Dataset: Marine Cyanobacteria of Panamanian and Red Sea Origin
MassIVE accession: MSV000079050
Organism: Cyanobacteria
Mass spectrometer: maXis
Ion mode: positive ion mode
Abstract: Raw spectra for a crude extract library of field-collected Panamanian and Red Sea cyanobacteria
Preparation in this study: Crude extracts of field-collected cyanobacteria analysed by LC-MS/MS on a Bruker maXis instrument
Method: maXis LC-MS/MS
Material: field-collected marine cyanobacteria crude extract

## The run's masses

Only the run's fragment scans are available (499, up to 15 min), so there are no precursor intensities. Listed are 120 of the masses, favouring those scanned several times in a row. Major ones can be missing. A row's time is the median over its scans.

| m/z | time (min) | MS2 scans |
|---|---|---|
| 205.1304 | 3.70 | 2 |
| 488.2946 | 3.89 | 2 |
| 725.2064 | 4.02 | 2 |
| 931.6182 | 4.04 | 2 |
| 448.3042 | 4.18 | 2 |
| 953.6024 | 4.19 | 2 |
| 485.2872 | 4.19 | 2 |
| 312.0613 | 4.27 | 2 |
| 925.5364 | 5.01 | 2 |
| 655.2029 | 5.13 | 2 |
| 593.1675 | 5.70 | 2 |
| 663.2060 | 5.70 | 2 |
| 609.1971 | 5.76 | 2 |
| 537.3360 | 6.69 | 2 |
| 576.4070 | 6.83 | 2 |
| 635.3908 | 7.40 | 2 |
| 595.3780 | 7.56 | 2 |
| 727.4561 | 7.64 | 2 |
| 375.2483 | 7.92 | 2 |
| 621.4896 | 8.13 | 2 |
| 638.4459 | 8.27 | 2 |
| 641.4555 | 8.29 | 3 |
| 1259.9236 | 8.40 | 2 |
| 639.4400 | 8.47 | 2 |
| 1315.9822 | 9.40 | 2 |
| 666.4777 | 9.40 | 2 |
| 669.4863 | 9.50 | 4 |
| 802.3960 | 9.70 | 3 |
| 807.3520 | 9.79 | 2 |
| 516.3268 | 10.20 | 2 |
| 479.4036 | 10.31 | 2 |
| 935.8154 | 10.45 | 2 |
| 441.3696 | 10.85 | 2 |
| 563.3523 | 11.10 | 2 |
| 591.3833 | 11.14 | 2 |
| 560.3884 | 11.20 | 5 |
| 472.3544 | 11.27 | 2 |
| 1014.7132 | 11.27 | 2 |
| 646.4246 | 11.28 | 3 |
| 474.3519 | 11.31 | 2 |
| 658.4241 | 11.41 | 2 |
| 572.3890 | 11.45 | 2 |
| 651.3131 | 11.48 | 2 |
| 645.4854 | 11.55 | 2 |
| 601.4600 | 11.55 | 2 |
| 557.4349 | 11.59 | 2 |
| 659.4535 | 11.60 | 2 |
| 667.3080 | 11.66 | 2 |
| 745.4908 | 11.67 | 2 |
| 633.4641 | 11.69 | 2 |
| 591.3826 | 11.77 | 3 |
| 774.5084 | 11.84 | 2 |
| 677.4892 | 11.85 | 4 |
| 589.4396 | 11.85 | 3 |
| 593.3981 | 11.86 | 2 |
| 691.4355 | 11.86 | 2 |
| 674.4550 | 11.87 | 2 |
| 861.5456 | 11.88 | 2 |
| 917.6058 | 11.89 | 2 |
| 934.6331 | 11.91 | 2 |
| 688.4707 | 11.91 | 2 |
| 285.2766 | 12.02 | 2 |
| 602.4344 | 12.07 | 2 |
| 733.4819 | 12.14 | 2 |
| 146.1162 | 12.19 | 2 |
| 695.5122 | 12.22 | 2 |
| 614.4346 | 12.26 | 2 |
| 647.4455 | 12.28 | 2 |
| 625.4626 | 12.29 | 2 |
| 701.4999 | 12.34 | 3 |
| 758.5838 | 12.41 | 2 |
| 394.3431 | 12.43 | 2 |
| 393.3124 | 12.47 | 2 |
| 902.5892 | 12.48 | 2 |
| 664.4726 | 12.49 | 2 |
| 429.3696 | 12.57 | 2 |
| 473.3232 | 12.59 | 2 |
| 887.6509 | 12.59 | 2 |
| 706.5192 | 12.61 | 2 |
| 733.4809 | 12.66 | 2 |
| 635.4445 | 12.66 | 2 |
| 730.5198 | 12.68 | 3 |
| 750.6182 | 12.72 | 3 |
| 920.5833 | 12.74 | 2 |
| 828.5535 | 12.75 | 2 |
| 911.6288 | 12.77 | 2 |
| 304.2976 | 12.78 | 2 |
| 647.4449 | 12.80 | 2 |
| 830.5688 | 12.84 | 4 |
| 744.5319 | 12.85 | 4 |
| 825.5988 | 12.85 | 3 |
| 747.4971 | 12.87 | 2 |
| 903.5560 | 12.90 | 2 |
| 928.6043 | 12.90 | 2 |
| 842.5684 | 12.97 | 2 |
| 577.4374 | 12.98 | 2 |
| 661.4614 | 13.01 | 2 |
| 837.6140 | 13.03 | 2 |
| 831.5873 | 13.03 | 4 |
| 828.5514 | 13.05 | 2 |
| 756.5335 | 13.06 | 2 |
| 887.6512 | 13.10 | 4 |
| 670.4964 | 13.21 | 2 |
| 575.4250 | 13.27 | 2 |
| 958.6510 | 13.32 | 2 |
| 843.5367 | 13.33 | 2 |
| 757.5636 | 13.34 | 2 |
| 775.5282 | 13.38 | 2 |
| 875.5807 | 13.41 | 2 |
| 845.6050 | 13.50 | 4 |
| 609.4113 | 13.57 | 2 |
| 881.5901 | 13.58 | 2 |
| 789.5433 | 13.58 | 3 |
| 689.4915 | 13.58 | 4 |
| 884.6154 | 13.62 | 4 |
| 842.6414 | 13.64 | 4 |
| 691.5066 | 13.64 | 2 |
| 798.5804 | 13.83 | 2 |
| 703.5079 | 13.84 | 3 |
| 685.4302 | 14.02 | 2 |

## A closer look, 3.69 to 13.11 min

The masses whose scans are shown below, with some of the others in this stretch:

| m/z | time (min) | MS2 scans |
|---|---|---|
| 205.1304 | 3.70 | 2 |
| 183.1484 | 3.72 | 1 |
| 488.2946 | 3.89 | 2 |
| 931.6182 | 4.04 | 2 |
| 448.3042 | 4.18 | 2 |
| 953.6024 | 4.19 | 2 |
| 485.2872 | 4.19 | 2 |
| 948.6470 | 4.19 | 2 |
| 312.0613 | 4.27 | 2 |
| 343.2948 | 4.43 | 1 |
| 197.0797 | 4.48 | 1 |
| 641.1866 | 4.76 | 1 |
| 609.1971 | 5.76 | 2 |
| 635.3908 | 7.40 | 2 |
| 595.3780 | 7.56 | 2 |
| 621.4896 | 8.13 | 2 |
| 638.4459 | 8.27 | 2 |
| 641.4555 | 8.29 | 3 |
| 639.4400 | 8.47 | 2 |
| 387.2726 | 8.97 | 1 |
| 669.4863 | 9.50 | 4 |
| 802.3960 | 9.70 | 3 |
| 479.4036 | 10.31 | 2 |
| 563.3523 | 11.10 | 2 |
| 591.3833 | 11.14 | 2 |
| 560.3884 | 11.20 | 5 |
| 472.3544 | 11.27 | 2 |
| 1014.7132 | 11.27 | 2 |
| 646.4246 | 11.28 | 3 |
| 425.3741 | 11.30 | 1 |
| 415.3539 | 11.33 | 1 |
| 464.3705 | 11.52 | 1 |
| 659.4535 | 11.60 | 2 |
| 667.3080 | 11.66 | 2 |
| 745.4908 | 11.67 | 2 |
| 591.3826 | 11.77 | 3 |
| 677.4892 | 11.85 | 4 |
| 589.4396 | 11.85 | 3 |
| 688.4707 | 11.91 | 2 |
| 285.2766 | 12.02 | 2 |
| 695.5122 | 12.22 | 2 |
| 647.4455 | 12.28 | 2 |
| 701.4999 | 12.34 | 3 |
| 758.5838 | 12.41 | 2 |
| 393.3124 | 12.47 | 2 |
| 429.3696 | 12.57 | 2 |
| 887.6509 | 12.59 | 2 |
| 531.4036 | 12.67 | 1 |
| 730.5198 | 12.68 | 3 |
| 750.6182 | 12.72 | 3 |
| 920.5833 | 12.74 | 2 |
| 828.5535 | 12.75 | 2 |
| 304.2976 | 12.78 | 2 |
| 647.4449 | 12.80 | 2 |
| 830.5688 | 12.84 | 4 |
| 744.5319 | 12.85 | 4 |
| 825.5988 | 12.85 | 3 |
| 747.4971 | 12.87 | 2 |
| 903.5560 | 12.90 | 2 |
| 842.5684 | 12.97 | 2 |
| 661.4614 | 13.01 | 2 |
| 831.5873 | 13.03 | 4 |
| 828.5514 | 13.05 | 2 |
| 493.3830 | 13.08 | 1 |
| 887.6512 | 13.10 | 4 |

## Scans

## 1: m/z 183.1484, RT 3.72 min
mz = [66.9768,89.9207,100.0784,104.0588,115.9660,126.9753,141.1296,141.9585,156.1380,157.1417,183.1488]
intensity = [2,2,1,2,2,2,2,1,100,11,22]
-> C10H19N2O+; most likely C10H18N2O as [M+H]+. No structure assigned.
Fragment ions: 156.1380 = C9H18NO+ | 183.1488 = C10H19N2O+ precursor

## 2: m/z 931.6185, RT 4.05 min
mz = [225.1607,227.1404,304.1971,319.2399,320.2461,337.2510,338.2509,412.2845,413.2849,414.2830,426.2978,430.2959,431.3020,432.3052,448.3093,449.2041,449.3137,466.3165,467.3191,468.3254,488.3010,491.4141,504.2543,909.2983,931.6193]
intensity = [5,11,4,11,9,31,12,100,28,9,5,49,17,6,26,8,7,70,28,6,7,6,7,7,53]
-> Composition C52H87N2O12+; not identified further. Likely class: Steroids and steroid derivatives.
Fragment ions: 225.1607 = C12H21N2O2+ | 412.2845 = C26H38NO3+ | 430.2959 = C26H40NO4+ | 448.3093 = C26H42NO5+ | 466.3165 = C26H44NO6+ | 491.4141 = C31H55O4+ | 931.6193 = C52H87N2O12+ precursor

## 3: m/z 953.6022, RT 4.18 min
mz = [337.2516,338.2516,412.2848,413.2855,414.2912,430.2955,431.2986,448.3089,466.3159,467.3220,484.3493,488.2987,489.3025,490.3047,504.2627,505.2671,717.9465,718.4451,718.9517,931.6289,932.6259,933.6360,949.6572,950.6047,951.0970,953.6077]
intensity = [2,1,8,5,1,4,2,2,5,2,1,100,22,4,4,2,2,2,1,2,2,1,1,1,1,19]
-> Composition C52H86N2NaO12+; not identified further. Likely class: Steroids and steroid derivatives.

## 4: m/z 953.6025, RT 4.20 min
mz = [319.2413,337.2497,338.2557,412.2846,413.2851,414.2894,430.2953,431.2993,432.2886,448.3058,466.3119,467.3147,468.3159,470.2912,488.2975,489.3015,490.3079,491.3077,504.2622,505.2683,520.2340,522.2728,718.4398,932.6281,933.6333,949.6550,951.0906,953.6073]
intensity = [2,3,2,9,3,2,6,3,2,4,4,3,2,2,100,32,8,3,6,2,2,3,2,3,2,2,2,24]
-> Composition C52H86N2NaO12+; not identified further. Likely class: Steroids and steroid derivatives.

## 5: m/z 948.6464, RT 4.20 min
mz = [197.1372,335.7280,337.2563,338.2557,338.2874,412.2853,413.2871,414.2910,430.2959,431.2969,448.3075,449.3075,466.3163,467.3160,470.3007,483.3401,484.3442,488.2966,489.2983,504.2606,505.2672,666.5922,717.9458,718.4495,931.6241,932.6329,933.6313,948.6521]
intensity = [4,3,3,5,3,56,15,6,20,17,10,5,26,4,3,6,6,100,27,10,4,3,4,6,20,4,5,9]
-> Likely glycocholic acid, CC(CCC(=O)NCC(=O)O)C1CCC2C3C(O)CC4CC(O)CCC4(C)C3CC(O)C12C or a close isomer (C26H43NO6, [2M+NH4]+). This ion alone may not settle the call.
Fragment ions: 448.3075 = C26H42NO5+ | 931.6241 = C52H87N2O12+ | 948.6521 = C52H90N3O12+ precursor

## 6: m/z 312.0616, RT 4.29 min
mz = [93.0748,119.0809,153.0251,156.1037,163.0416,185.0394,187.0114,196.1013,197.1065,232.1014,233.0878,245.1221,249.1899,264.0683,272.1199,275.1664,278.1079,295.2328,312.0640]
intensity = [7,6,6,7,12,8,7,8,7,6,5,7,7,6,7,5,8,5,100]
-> Tentative composition C18H11NNaO3+. This ion alone may not settle the call.

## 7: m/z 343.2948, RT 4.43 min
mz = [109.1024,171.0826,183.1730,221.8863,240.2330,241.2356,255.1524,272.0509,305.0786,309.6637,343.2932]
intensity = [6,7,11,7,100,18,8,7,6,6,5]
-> Composition C19H39N2O3+; not identified further. Likely class: Carboxylic acids and derivatives.
Fragment ions: 109.1024 = C8H13+ | 183.1730 = C12H23O+ | 240.2330 = C15H30NO+ | 343.2932 = C19H39N2O3+ precursor

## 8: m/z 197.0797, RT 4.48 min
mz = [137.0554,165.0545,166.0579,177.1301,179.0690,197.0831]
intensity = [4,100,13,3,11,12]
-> C10H13O4+; most likely C10H12O4 as [M+H]+. No structure assigned.
Fragment ions: 165.0545 = C9H9O3+ | 179.0690 = C10H11O3+ | 197.0831 = C10H13O4+ precursor
Chance of each structure for C10H12O4 [M+H]+: Methyl beta-orcinolcarboxylate, COC(=O)c1c(C)cc(O)c(C)c1O 0.27 | Sparassol, COC(=O)c1c(C)cc(OC)cc1O 0.04 | methyl 4,6-dihydroxy-2,3-dimethylbenzoate, COC(=O)c1c(O)cc(O)c(C)c1C 0.04 | something else 0.65

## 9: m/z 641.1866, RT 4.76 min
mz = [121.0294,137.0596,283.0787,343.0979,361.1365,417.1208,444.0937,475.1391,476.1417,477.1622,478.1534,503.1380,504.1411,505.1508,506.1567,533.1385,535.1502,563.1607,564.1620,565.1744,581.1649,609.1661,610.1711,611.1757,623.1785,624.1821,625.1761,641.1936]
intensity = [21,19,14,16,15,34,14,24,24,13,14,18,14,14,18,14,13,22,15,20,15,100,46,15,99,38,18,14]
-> Tentative composition C32H33O14+.
Fragment ions: 121.0294 = C7H5O2+ | 137.0596 = C8H9O2+ | 343.0979 = C22H15O4+ | 475.1391 = C27H23O8+ | 533.1385 = C29H25O10+ | 535.1502 = C25H27O13+ | 563.1607 = C30H27O11+ | 565.1744 = C30H29O11+ | 581.1649 = C30H29O12+ | 609.1661 = C31H29O13+ | 623.1785 = C32H31O13+ | 641.1936 = C32H33O14+ precursor

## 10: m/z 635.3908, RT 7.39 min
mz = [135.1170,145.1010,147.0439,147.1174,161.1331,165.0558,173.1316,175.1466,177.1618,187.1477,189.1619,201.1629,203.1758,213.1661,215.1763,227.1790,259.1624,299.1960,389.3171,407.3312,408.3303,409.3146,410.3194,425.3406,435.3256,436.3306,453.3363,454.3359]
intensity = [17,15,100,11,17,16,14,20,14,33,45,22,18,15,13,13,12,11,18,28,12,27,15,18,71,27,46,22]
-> C39H55O7+; most likely C39H54O7 as [M+H]+. No structure assigned.
Fragment ions: 135.1170 = C10H15+ | 145.1010 = C11H13+ | 147.0439 = C9H7O2+ | 147.1174 = C11H15+ | 161.1331 = C12H17+ | 165.0558 = C9H9O3+ | 173.1316 = C13H17+ | 175.1466 = C13H19+ | 177.1618 = C13H21+ | 187.1477 = C14H19+ | 189.1619 = C14H21+ | 201.1629 = C15H21+ | 213.1661 = C16H21+ | 227.1790 = C17H23+ | 389.3171 = C29H41+ | 407.3312 = C29H43O+ | 425.3406 = C29H45O2+ | 435.3256 = C30H43O2+ | 453.3363 = C30H45O3+

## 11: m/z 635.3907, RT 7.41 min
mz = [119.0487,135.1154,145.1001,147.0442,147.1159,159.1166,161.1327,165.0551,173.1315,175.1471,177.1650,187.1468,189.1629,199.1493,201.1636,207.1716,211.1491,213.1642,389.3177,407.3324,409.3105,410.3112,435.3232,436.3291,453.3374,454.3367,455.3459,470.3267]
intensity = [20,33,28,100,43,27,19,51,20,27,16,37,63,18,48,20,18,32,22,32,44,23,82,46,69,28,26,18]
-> C39H55O7+; most likely C39H54O7 as [M+H]+. No structure assigned.
Fragment ions: 119.0487 = C8H7O+ | 135.1154 = C10H15+ | 145.1001 = C11H13+ | 147.0442 = C9H7O2+ | 147.1159 = C11H15+ | 159.1166 = C12H15+ | 161.1327 = C12H17+ | 165.0551 = C9H9O3+ | 173.1315 = C13H17+ | 175.1471 = C13H19+ | 177.1650 = C13H21+ | 187.1468 = C14H19+ | 189.1629 = C14H21+ | 199.1493 = C15H19+ | 201.1636 = C15H21+ | 211.1491 = C16H19+ | 213.1642 = C16H21+ | 389.3177 = C29H41+ | 409.3105 = C28H41O2+ | 435.3232 = C30H43O2+ | 453.3374 = C30H45O3+

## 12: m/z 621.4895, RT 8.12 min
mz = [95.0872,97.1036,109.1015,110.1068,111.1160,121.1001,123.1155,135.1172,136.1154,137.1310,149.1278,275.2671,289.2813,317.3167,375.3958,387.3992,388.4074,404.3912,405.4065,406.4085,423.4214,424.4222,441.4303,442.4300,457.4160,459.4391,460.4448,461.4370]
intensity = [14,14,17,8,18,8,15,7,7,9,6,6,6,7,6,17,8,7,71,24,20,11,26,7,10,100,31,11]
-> C34H69O9+; most likely C34H68O9 as [M+H]+. No structure assigned. Likely class: Fatty Acyls.
Fragment ions: 95.0872 = C7H11+ | 109.1015 = C8H13+ | 111.1160 = C8H15+ | 121.1001 = C9H13+ | 123.1155 = C9H15+ | 135.1172 = C10H15+ | 137.1310 = C10H17+ | 317.3167 = C23H41+ | 423.4214 = C28H55O2+ | 441.4303 = C28H57O3+ | 459.4391 = C28H59O4+ | 461.4370 = C31H57O2+
Chance of each structure for C34H68O9 [M+H]+: CC(O)CC(O)CCCCCCCCCCCCCCCCCCCCCC(O)CCOC1OC(CO)C(O)C(O)C1O 0.38 | something else 0.62

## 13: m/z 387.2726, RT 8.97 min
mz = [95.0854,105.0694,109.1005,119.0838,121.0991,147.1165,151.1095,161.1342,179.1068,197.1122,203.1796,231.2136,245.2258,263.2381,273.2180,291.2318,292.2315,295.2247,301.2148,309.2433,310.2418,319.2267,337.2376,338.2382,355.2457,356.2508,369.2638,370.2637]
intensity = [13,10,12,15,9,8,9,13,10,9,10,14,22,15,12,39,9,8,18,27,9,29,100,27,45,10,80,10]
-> Likely Isorangiformic acid, CCCCCCCCCCCCCCC(C(=O)O)C(CC(=O)O)C(=O)OC or a close isomer (C21H38O6, [M+H]+).
Fragment ions: 95.0854 = C7H11+ | 105.0694 = C8H9+ | 109.1005 = C8H13+ | 119.0838 = C9H11+ | 147.1165 = C11H15+ | 161.1342 = C12H17+ | 179.1068 = C11H15O2+ | 203.1796 = C15H23+ | 245.2258 = C18H29+ | 263.2381 = C18H31O+ | 291.2318 = C19H31O2+ | 295.2247 = C18H31O3+ | 301.2148 = C20H29O2+ | 309.2433 = C19H33O3+ | 319.2267 = C20H31O3+ | 337.2376 = C20H33O4+ | 355.2457 = C20H35O5+ | 369.2638 = C21H37O5+
Chance of each structure for C21H38O6 [M+H]+: 2-(2-methoxy-2-oxoethyl)-3-tetradecylbutanedioic acid, CCCCCCCCCCCCCCC(C(=O)O)C(CC(=O)OC)C(=O)O 0.24 | Isorangiformic acid, CCCCCCCCCCCCCCC(C(=O)O)C(CC(=O)O)C(=O)OC 0.24 | Rangiformic acid, CCCCCCCCCCCCCCC(C(=O)OC)C(CC(=O)O)C(=O)O 0.21 | CCCCCCCCCCCCCC(C)(C(=O)O)C(CC(=O)OC)C(=O)O 0.05 | something else 0.26

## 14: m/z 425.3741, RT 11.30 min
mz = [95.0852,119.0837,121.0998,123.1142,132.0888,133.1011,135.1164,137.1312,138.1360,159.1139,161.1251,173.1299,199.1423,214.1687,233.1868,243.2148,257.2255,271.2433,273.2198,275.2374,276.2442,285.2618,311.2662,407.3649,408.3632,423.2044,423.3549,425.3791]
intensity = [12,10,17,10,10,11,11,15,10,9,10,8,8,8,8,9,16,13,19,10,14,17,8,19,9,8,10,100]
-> Tentative composition C30H49O+.
Fragment ions: 95.0852 = C7H11+ | 119.0837 = C9H11+ | 121.0998 = C9H13+ | 133.1011 = C10H13+ | 135.1164 = C10H15+ | 137.1312 = C10H17+ | 257.2255 = C19H29+ | 271.2433 = C20H31+ | 273.2198 = C19H29O+ | 275.2374 = C19H31O+ | 407.3649 = C30H47+ | 425.3791 = C30H49O+ precursor
Chance of each structure: Lupenone, C=C(C)C1CCC2(C)CCC3(C)C(CCC4C5(C)CCC(=O)C(C)(C)C5CCC43C)C12 as [M+H]+ 0.07 | Betulin, C=C(C)C1CCC2(CO)CCC3(C)C(CCC4C5(C)CCC(O)C(C)(C)C5CCC43C)C12 as [M+H-H2O]+ 0.04 | something else 0.89

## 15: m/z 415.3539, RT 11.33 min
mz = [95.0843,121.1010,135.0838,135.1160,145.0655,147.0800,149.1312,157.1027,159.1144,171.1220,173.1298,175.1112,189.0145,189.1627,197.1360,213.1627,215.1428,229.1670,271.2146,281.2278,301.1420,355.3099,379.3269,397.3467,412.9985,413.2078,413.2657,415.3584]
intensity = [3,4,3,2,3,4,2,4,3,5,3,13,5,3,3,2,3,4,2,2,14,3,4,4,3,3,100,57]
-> C28H47O2+; most likely C28H46O2 as [M+H]+. No structure assigned. Much of the strong signal is not assigned to this ion.

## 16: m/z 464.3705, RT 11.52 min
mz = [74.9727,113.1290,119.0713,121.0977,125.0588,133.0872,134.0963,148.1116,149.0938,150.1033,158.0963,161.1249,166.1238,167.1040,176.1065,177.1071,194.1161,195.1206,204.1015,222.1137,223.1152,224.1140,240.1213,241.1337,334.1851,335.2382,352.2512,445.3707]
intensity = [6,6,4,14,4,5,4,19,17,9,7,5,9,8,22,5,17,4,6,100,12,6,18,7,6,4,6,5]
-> Composition C28H50NO4+; not identified further. Likely class: Fatty Acyls.
Fragment ions: 125.0588 = C7H9O2+ | 134.0963 = C9H12N+ | 148.1116 = C10H14N+ | 158.0963 = C11H12N+ | 166.1238 = C10H16NO+ | 176.1065 = C11H14NO+ | 194.1161 = C11H16NO2+ | 204.1015 = C12H14NO2+ | 222.1137 = C12H16NO3+ | 240.1213 = C12H18NO4+ | 352.2512 = C20H34NO4+

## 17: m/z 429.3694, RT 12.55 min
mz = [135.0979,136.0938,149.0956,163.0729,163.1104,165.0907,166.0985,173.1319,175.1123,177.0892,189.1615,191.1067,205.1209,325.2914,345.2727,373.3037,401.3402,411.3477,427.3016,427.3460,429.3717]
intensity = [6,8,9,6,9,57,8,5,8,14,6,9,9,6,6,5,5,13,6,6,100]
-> Composition C29H49O2+; not identified further. Likely class: Prenol lipids.
Fragment ions: 149.0956 = C10H13O+ | 163.1104 = C11H15O+ | 165.0907 = C10H13O2+ | 173.1319 = C13H17+ | 175.1123 = C12H15O+ | 177.0892 = C11H13O2+ | 191.1067 = C12H15O2+ | 205.1209 = C13H17O2+ | 325.2914 = C24H37+ | 401.3402 = C27H45O2+ | 429.3717 = C29H49O2+ precursor
Chance of each structure for C29H48O2 [M+H]+: Cc1c(C)c2c(c(C)c1O)CCC(C)(C=CCC(C)CCCC(C)CCCC(C)C)O2 0.26 | something else 0.74

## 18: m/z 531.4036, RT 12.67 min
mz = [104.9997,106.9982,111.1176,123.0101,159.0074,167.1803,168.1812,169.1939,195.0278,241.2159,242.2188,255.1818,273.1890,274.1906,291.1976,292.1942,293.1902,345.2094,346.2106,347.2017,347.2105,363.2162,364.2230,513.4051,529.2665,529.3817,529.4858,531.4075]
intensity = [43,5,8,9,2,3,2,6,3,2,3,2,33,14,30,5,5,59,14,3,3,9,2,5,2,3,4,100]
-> C30H59O5S+; most likely C30H58O5S as [M+H]+. No structure assigned. Likely class: Carboxylic acids and derivatives.
Fragment ions: 104.9997 = C3H5O2S+ | 106.9982 = C2H3O5+ | 111.1176 = C8H15+ | 123.0101 = C3H7O3S+ | 167.1803 = C12H23+ | 169.1939 = C12H25+ | 273.1890 = C15H29O2S+ | 345.2094 = C18H33O4S+ | 363.2162 = C18H35O5S+ | 531.4075 = C30H59O5S+ precursor
Chance of each structure for C30H58O5S [M+H]+: Didodecyl 3,3'-sulphinylbispropionate, CCCCCCCCCCCCOC(=O)CC[S+]([O-])CCC(=O)OCCCCCCCCCCCC 0.15 | CCCCCCCCCCCCOC(=O)CCSCCC(=O)OCCCCCCC(O)CCCCC 0.12 | CCCCCCCCCCCCOC(=O)CCSCCC(=O)OCCCCCCCCCCCCO (in silico) 0.11 | something else 0.62

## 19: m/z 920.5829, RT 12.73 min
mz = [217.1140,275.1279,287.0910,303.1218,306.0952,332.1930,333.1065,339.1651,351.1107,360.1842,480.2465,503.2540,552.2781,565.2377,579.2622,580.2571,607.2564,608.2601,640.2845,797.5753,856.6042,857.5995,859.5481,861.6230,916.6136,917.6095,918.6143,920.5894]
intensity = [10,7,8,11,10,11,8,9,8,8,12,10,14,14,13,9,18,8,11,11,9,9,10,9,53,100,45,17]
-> Tentative composition C55H78N5O7+. This ion alone may not settle the call. Much of the strong signal is not assigned to this ion.

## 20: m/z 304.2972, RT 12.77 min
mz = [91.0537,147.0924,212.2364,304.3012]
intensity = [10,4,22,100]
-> Tentative composition C21H38N+.
Fragment ions: 91.0537 = C7H7+ | 212.2364 = C14H30N+ | 304.3012 = C21H38N+ precursor

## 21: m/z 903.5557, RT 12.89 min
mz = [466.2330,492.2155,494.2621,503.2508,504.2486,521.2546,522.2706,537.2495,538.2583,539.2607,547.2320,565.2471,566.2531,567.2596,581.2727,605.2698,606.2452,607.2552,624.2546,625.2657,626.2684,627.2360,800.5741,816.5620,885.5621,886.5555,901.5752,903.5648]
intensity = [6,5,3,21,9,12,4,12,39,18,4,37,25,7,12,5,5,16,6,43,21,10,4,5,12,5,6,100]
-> [M+H]+ of C55H74N4O7; a weak lead is C=Cc1c(C)c2cc3nc(c4c5nc(cc6[nH]c(cc1[nH]2)c(C)c6CC)C(C)=C5C(=O)OC4(O)C(=O)OC)C(CCC(=O)OCC=C(C)CCCC(C)CCCC(C)CCCC(C)C)C3C or something close to it. A better scan would help confirm this.
Fragment ions: 522.2706 = C33H36N3O3+ | 537.2495 = C32H33N4O4+ | 547.2320 = C33H31N4O4+ | 565.2471 = C33H33N4O5+ | 566.2531 = C35H36NO6+ | 567.2596 = C33H35N4O5+ | 581.2727 = C34H37N4O5+ | 606.2452 = C37H36NO7+ | 607.2552 = C35H35N4O6+ | 625.2657 = C35H37N4O7+ | 800.5741 = C53H74N3O3+ | 885.5621 = C55H73N4O6+ | 903.5648 = C55H75N4O7+ precursor

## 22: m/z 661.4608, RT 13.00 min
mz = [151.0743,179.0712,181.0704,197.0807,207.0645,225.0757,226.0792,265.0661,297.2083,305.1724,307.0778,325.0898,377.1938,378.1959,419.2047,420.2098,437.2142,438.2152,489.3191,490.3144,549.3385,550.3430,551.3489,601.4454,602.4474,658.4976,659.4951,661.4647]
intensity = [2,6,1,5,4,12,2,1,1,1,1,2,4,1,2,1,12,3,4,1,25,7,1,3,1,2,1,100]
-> Tentative composition C37H66NaO8+.
Fragment ions: 179.0712 = C10H11O3+ | 377.1938 = C19H30NaO6+ | 419.2047 = C21H32NaO7+ | 437.2142 = C21H34NaO8+ | 489.3191 = C27H46NaO6+ | 549.3385 = C29H50NaO8+ | 661.4647 = C37H66NaO8+ precursor

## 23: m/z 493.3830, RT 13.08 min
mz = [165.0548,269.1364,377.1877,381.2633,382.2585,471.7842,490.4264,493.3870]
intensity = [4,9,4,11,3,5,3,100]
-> C28H54NaO5+; most likely C28H54O5 as [M+Na]+. No structure assigned. A better scan would help confirm this.
Fragment ions: 381.2633 = C20H38NaO5+ | 493.3870 = C28H54NaO5+ precursor
Chance of each structure for C28H54O5 [M+Na]+: 2-ethylhexyl 6-[6-(2-ethylhexoxy)-6-oxohexoxy]hexanoate, CCCCC(CC)COC(=O)CCCCCOCCCCCC(=O)OCC(CC)CCCC 0.15 | something else 0.85

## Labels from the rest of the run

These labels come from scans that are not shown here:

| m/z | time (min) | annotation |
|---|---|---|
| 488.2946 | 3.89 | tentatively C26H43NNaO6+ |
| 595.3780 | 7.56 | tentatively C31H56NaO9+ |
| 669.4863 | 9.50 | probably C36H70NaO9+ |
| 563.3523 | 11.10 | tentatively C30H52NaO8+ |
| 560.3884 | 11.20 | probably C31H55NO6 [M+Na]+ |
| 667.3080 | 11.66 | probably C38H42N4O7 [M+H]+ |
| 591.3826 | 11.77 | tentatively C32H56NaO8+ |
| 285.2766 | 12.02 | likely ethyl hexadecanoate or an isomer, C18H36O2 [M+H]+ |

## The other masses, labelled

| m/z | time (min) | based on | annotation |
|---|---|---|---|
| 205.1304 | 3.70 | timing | probably [M+Na]+ of the molecule that gives 183.1484 (C10H18N2O) |
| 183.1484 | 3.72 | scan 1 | probably C10H18N2O [M+H]+ |
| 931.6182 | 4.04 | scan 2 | C52H87N2O12+ |
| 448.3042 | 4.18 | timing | probably [M+H-H2O]+ of the molecule that gives 948.6470 (likely glycocholic acid or an isomer) |
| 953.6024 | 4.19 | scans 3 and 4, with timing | probably [2M+Na]+ of the molecule that gives 948.6470 (likely glycocholic acid or an isomer) |
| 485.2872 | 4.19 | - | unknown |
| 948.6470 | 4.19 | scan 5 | likely glycocholic acid or an isomer, C26H43NO6 [2M+NH4]+ |
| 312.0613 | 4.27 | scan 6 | tentatively C18H11NNaO3+ |
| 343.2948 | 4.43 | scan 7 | C19H39N2O3+ |
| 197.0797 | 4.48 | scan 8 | probably C10H12O4 [M+H]+ |
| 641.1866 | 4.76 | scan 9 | tentatively C32H33O14+ |
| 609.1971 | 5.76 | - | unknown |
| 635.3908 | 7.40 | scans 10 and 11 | probably C39H54O7 [M+H]+ |
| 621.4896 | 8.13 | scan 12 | probably C34H68O9 [M+H]+ |
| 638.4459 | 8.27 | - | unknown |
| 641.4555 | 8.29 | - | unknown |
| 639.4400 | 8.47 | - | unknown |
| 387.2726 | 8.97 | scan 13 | likely Isorangiformic acid or an isomer, C21H38O6 [M+H]+ |
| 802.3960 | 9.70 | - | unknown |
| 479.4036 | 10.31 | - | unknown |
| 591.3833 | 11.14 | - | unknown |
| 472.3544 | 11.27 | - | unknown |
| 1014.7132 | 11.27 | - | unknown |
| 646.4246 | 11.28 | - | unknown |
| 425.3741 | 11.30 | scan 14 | tentatively C30H49O+ |
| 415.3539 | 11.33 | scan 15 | probably C28H46O2 [M+H]+ (the spectrum may be mixed) |
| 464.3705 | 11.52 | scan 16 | C28H50NO4+ |
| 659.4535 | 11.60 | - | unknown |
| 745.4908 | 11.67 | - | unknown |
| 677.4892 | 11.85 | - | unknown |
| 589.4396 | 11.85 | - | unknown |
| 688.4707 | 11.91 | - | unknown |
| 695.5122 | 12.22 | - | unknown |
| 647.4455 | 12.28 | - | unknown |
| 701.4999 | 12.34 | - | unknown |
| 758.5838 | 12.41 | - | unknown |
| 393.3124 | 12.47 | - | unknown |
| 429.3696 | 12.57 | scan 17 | C29H49O2+ |
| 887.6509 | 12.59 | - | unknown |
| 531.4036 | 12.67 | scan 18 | probably C30H58O5S [M+H]+ |
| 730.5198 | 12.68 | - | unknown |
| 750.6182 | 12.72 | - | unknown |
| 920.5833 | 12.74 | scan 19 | tentatively C55H78N5O7+ (the spectrum may be mixed) |
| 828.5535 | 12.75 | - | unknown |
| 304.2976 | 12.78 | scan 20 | tentatively C21H38N+ |
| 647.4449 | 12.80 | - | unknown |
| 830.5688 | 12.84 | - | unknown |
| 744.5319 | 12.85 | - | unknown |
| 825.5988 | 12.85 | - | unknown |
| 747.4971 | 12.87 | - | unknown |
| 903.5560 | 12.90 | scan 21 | tentatively C=Cc1c(C)c2cc3nc(c4c5nc(cc6[nH]c(cc1[nH]2)c(C)c6CC)C(C)=C5C(=O)OC4(O)C(=O)OC)C(CCC(=O)OCC=C(C)CCCC(C)CCCC(C)CCCC(C)C)C3C or an isomer, C55H74N4O7 [M+H]+ |
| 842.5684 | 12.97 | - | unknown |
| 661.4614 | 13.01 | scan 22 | tentatively C37H66NaO8+ |
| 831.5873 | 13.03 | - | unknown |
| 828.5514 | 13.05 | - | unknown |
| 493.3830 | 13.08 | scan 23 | probably C28H54O5 [M+Na]+ |
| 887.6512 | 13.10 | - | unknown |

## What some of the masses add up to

- At 3.72 min, 2 masses probably come from one molecule, C10H18N2O: 183.1484 [M+H]+ and 205.1304 [M+Na]+.
- At 4.19 min, 3 masses probably come from one molecule, likely glycocholic acid or an isomer (C26H43NO6): 948.6470 [2M+NH4]+, 448.3042 [M+H-H2O]+ and 953.6024 [2M+Na]+.